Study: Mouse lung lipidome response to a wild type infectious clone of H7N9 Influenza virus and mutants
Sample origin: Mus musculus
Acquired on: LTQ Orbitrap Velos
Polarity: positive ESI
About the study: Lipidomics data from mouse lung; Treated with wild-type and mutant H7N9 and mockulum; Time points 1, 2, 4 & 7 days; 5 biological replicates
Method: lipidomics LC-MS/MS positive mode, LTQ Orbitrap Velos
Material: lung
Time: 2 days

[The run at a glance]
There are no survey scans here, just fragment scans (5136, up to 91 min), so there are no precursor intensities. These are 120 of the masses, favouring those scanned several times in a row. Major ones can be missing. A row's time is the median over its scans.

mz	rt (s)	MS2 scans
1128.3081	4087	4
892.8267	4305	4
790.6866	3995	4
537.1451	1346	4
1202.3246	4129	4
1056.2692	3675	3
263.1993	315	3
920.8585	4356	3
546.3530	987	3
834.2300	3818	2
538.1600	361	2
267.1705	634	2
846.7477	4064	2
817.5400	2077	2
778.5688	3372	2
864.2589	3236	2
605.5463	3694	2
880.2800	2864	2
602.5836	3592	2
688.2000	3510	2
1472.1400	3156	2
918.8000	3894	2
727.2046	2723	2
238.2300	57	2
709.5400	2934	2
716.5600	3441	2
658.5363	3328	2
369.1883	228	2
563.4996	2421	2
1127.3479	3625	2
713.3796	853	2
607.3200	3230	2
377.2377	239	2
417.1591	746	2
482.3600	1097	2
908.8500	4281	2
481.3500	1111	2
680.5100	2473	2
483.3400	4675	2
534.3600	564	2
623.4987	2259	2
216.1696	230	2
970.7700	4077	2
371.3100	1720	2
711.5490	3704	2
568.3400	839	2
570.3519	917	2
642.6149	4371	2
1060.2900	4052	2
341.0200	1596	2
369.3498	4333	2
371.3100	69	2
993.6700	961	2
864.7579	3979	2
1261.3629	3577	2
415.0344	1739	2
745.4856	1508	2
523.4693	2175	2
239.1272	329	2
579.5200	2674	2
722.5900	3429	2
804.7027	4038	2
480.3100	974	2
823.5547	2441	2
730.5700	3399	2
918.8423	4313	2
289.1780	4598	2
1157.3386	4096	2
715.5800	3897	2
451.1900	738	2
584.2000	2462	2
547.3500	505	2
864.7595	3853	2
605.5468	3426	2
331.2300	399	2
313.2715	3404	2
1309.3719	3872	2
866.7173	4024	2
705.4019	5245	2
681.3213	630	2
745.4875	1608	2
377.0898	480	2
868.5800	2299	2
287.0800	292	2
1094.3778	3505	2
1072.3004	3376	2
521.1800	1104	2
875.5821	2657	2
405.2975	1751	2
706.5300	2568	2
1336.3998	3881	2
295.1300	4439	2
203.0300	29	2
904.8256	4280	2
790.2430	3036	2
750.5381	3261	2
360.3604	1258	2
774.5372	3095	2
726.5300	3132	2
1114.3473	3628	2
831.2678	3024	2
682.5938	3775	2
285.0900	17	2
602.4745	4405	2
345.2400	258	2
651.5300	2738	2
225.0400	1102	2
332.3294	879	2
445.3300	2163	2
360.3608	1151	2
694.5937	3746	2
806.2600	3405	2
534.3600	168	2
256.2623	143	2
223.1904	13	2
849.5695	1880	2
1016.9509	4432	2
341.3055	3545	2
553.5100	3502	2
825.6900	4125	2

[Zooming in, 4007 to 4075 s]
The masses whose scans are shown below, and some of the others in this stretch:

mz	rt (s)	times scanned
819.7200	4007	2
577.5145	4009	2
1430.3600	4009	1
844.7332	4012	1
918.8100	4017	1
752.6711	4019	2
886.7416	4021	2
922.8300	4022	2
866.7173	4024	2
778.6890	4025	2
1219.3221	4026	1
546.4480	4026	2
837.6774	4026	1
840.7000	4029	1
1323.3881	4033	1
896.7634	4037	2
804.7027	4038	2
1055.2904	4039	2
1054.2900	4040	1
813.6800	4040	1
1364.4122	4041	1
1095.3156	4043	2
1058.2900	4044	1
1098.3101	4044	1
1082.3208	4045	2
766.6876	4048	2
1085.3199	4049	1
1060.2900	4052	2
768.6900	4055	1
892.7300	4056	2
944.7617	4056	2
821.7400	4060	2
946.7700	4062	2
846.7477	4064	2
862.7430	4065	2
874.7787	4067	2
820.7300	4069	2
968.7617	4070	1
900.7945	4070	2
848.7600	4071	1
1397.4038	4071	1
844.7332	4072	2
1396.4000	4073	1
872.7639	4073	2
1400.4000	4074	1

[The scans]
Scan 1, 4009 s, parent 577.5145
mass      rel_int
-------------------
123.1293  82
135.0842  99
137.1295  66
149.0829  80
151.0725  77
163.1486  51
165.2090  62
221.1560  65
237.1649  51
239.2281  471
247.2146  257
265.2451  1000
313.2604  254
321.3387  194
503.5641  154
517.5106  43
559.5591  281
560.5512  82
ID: Ion formula C37H69O4+; adduct and structure open. This scan alone may not settle the call. Much of the strong signal is not assigned to this ion.

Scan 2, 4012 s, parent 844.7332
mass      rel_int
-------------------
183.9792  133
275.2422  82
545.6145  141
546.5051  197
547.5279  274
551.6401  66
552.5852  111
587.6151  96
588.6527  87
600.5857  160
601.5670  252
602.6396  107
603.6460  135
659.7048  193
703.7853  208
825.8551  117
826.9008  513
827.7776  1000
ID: Best ion formula, uncertain: C53H98NO6+.

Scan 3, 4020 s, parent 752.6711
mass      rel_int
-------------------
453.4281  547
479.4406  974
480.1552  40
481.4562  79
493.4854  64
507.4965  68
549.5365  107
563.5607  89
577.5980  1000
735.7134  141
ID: Ion formula C46H90NO6+; adduct and structure open. This scan alone may not settle the call.

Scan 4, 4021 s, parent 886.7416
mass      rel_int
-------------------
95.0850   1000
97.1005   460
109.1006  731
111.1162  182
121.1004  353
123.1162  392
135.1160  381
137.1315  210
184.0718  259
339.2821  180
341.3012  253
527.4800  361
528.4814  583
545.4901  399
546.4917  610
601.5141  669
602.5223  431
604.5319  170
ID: Fragments with one fitting formula: 137.1315 C10H17+, 135.1160 C10H15+, 123.1162 C9H15+, 121.1004 C9H13+, 111.1162 C8H15+, 109.1006 C8H13+, 97.1005 C7H13+, 95.0850 C7H11+.

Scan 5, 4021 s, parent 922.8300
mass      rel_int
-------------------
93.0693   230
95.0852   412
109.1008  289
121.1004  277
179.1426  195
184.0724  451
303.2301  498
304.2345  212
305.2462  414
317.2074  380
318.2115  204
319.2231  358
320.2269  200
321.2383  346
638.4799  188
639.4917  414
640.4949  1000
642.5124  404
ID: Fragments with one fitting formula: 121.1004 C9H13+, 109.1008 C8H13+, 95.0852 C7H11+, 93.0693 C7H9+.

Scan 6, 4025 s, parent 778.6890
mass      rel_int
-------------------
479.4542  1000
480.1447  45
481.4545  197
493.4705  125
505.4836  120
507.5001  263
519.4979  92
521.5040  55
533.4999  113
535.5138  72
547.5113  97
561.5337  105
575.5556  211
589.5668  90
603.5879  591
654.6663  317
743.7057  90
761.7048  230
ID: Ion formula C48H92NO6+; adduct and structure open. This scan alone may not settle the call.

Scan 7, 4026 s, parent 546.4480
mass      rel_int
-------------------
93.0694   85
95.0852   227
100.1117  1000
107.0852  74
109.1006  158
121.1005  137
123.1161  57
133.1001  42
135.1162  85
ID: Best ion formula, uncertain: C34H60NO4+. This scan alone may not settle the call. Estimated probability 0.86.
Annotated peaks: 135.1162: C10H15+; 133.1001: C10H13+; 123.1161: C9H15+; 121.1005: C9H13+; 109.1006: C8H13+; 107.0852: C8H11+; 100.1117: C6H14N+; 95.0852: C7H11+; 93.0694: C7H9+

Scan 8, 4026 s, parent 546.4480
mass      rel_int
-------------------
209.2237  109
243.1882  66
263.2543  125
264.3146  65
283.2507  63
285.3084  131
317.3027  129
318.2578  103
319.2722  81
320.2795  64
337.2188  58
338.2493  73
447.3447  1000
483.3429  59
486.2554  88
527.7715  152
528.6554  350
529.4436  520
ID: Best ion formula, uncertain: C34H60NO4+.

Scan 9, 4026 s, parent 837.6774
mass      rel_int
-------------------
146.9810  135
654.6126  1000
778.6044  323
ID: Likely the lipid SM 42:1;O2 (C47H95N2O6P, [M+Na]+). Estimated probability 0.83.
Annotated peaks: 778.6044: C44H86NNaO6P+; 146.9810: C2H5NaO4P+

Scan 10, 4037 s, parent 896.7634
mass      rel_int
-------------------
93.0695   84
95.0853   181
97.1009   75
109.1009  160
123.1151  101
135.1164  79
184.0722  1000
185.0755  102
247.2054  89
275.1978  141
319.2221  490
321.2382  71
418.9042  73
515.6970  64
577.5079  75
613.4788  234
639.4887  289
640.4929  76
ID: Fragments with one fitting formula: 135.1164 C10H15+, 109.1009 C8H13+, 97.1009 C7H13+, 95.0853 C7H11+, 93.0695 C7H9+.

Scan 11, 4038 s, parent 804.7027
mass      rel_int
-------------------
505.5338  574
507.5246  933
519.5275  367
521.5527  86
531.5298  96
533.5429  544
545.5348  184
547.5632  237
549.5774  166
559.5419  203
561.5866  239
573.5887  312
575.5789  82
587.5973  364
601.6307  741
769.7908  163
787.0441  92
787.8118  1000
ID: Best ion formula, uncertain: C50H94NO6+.

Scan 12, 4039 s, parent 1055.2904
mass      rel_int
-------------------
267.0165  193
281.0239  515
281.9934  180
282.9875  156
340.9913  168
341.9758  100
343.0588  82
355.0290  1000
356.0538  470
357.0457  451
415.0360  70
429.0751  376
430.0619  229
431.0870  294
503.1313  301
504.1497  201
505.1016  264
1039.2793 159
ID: Reads as siloxane background ion. This scan alone may not settle the call. Estimated probability 0.93.

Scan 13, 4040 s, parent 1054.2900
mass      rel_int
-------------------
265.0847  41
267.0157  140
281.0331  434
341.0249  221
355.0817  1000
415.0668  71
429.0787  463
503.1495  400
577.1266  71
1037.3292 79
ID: Reads as siloxane background ion. This scan alone may not settle the call. Estimated probability 0.93.

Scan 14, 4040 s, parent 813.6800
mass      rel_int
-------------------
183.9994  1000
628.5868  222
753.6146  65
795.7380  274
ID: Tentatively the lipid SM 42:2;O2 (C47H93N2O6P, [M+H]+). This scan alone may not settle the call. Estimated probability 0.65.
Annotated peaks: 753.6146: C45H86O6P+; 183.9994: C3H7NO6P+

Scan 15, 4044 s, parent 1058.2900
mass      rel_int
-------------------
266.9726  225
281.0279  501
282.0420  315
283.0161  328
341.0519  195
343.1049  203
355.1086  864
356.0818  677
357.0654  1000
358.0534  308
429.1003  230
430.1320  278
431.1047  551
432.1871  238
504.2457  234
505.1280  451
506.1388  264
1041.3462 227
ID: Reads as siloxane background ion. This scan alone may not settle the call. Estimated probability 0.93.

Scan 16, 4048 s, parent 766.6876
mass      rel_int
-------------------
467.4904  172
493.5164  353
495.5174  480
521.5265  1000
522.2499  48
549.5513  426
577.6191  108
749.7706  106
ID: Ion formula C47H92NO6+; adduct and structure open. This scan alone may not settle the call.

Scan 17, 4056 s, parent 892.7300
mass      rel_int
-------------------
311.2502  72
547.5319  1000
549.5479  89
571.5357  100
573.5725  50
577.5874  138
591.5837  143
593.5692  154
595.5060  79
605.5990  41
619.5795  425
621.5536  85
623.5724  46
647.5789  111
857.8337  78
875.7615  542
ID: Ion formula C57H98NO6+; adduct and structure open. This scan alone may not settle the call. Estimated probability 0.98.
Annotated peaks: 623.5724: C43H75O2+; 619.5795: C44H75O+; 605.5990: C44H77+; 595.5060: C40H67O3+; 591.5837: C43H75+; 577.5874: C39H77O2+

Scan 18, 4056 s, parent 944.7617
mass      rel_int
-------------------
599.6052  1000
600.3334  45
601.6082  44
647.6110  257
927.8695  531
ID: Ion formula C61H102NO6+; adduct and structure open. This scan alone may not settle the call.

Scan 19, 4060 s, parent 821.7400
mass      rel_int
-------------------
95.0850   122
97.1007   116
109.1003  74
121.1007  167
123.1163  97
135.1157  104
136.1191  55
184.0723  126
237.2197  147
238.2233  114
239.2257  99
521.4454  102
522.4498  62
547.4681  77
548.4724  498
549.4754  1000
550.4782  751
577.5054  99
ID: Best ion formula, uncertain: C51H98NO6+. The selected precursor is its M+1 isotope peak.

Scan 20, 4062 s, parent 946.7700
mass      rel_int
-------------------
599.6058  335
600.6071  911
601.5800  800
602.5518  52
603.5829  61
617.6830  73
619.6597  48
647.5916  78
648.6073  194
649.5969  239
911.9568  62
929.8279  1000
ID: Best ion formula, uncertain: C61H102NO6+. The selected precursor is its M+2 isotope peak.

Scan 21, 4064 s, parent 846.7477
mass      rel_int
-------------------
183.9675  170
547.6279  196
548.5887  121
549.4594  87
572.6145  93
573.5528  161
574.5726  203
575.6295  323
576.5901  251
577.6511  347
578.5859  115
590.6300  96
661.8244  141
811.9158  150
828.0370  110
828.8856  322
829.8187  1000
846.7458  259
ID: Best ion formula, uncertain: C53H100NO6+. This scan alone may not settle the call.

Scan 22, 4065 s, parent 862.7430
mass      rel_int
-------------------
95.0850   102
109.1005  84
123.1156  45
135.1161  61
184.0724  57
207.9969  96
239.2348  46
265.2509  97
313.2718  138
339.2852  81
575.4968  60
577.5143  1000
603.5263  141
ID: Best ion formula, uncertain: C53H100NO7+.
Annotated peaks: 577.5143: C37H69O4+; 313.2718: C19H37O3+; 265.2509: C18H33O+; 239.2348: C16H31O+; 135.1161: C10H15+; 123.1156: C9H15+; 109.1005: C8H13+; 95.0850: C7H11+

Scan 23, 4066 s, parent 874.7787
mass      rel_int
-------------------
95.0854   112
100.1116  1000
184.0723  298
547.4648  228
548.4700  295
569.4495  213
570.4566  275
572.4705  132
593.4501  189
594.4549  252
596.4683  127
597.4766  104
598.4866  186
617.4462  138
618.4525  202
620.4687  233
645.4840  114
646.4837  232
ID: Best ion formula, uncertain: C55H104NO6+.

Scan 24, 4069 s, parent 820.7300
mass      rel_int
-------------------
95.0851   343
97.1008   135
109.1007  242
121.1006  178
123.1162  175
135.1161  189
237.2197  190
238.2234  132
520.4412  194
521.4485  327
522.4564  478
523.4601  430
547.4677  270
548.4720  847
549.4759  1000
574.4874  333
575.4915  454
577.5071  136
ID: Best ion formula, uncertain: C51H98NO6+. This scan alone may not settle the call.

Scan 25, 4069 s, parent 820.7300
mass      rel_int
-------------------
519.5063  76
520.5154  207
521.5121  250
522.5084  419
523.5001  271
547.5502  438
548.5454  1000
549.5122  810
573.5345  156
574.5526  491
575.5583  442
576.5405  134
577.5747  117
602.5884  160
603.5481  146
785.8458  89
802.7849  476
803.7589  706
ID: Best ion formula, uncertain: C51H98NO6+. This scan alone may not settle the call.

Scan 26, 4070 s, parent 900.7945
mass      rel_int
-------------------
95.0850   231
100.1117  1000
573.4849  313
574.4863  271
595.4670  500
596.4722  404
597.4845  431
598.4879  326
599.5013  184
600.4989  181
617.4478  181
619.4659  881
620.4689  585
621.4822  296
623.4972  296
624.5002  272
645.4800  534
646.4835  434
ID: Best ion formula, uncertain: C57H106NO6+.

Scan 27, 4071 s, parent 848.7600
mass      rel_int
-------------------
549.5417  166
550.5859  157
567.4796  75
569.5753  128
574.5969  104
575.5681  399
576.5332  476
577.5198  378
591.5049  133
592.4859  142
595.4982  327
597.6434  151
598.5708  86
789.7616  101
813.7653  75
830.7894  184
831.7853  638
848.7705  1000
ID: Best ion formula, uncertain: C53H100NO6+. The selected precursor is its M+2 isotope peak.

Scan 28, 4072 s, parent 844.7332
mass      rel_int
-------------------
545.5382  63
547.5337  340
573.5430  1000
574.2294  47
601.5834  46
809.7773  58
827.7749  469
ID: C53H98NO6+; most likely C53H94O6 as [M+NH4]+. No structure assigned. This scan alone may not settle the call. Estimated probability 0.93.
Annotated peaks: 573.5430: C35H73O5+

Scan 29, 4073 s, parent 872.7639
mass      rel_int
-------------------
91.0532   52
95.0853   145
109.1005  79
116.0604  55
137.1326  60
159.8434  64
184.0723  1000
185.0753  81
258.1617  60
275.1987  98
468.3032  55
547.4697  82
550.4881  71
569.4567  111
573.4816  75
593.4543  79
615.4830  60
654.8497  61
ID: Fragments with one fitting formula: 109.1005 C8H13+, 95.0853 C7H11+, 91.0532 C7H7+.

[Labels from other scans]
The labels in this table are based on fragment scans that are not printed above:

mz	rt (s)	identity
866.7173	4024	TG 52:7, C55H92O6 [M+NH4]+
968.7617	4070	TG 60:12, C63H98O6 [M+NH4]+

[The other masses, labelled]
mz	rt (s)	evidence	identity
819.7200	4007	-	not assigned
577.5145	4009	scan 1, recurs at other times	probably C37H69O4+ (the spectrum may be mixed) (perhaps background, or a peak's tail)
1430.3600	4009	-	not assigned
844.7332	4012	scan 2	tentatively C53H98NO6+
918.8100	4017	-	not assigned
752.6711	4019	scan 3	probably C46H90NO6+
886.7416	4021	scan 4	not assigned
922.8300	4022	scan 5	not assigned
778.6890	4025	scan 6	probably C48H92NO6+
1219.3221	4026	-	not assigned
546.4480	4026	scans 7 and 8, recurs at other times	tentatively C34H60NO4+ (perhaps background, or a peak's tail)
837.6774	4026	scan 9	likely SM 42:1;O2, C47H95N2O6P [M+Na]+
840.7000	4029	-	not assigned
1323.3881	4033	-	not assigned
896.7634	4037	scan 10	not assigned
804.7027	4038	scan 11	tentatively C50H94NO6+
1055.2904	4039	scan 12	probably a siloxane background ion
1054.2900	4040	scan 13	probably a siloxane background ion
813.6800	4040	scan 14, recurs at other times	tentatively SM 42:2;O2, C47H93N2O6P [M+H]+ (perhaps background, or a peak's tail)
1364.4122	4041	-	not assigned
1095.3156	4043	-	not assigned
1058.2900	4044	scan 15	probably a siloxane background ion
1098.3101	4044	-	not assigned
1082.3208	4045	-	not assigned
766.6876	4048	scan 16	probably C47H92NO6+
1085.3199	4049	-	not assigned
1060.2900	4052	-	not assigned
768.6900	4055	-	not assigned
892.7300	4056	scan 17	probably C57H98NO6+
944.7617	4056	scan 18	probably C61H102NO6+
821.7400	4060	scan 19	perhaps an isotope peak of C51H98NO6+
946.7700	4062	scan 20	perhaps an isotope peak of C61H102NO6+
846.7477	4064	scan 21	tentatively C53H100NO6+
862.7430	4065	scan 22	tentatively C53H100NO7+
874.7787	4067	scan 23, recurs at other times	tentatively C55H104NO6+ (perhaps background, or a peak's tail)
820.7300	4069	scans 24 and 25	tentatively C51H98NO6+
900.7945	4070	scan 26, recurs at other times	tentatively C57H106NO6+ (perhaps background, or a peak's tail)
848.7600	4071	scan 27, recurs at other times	perhaps an isotope peak of C53H100NO6+ (perhaps background, or a peak's tail)
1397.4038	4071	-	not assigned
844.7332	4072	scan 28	probably C53H94O6 [M+NH4]+
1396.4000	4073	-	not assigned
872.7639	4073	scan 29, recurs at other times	not assigned (perhaps background, or a peak's tail)
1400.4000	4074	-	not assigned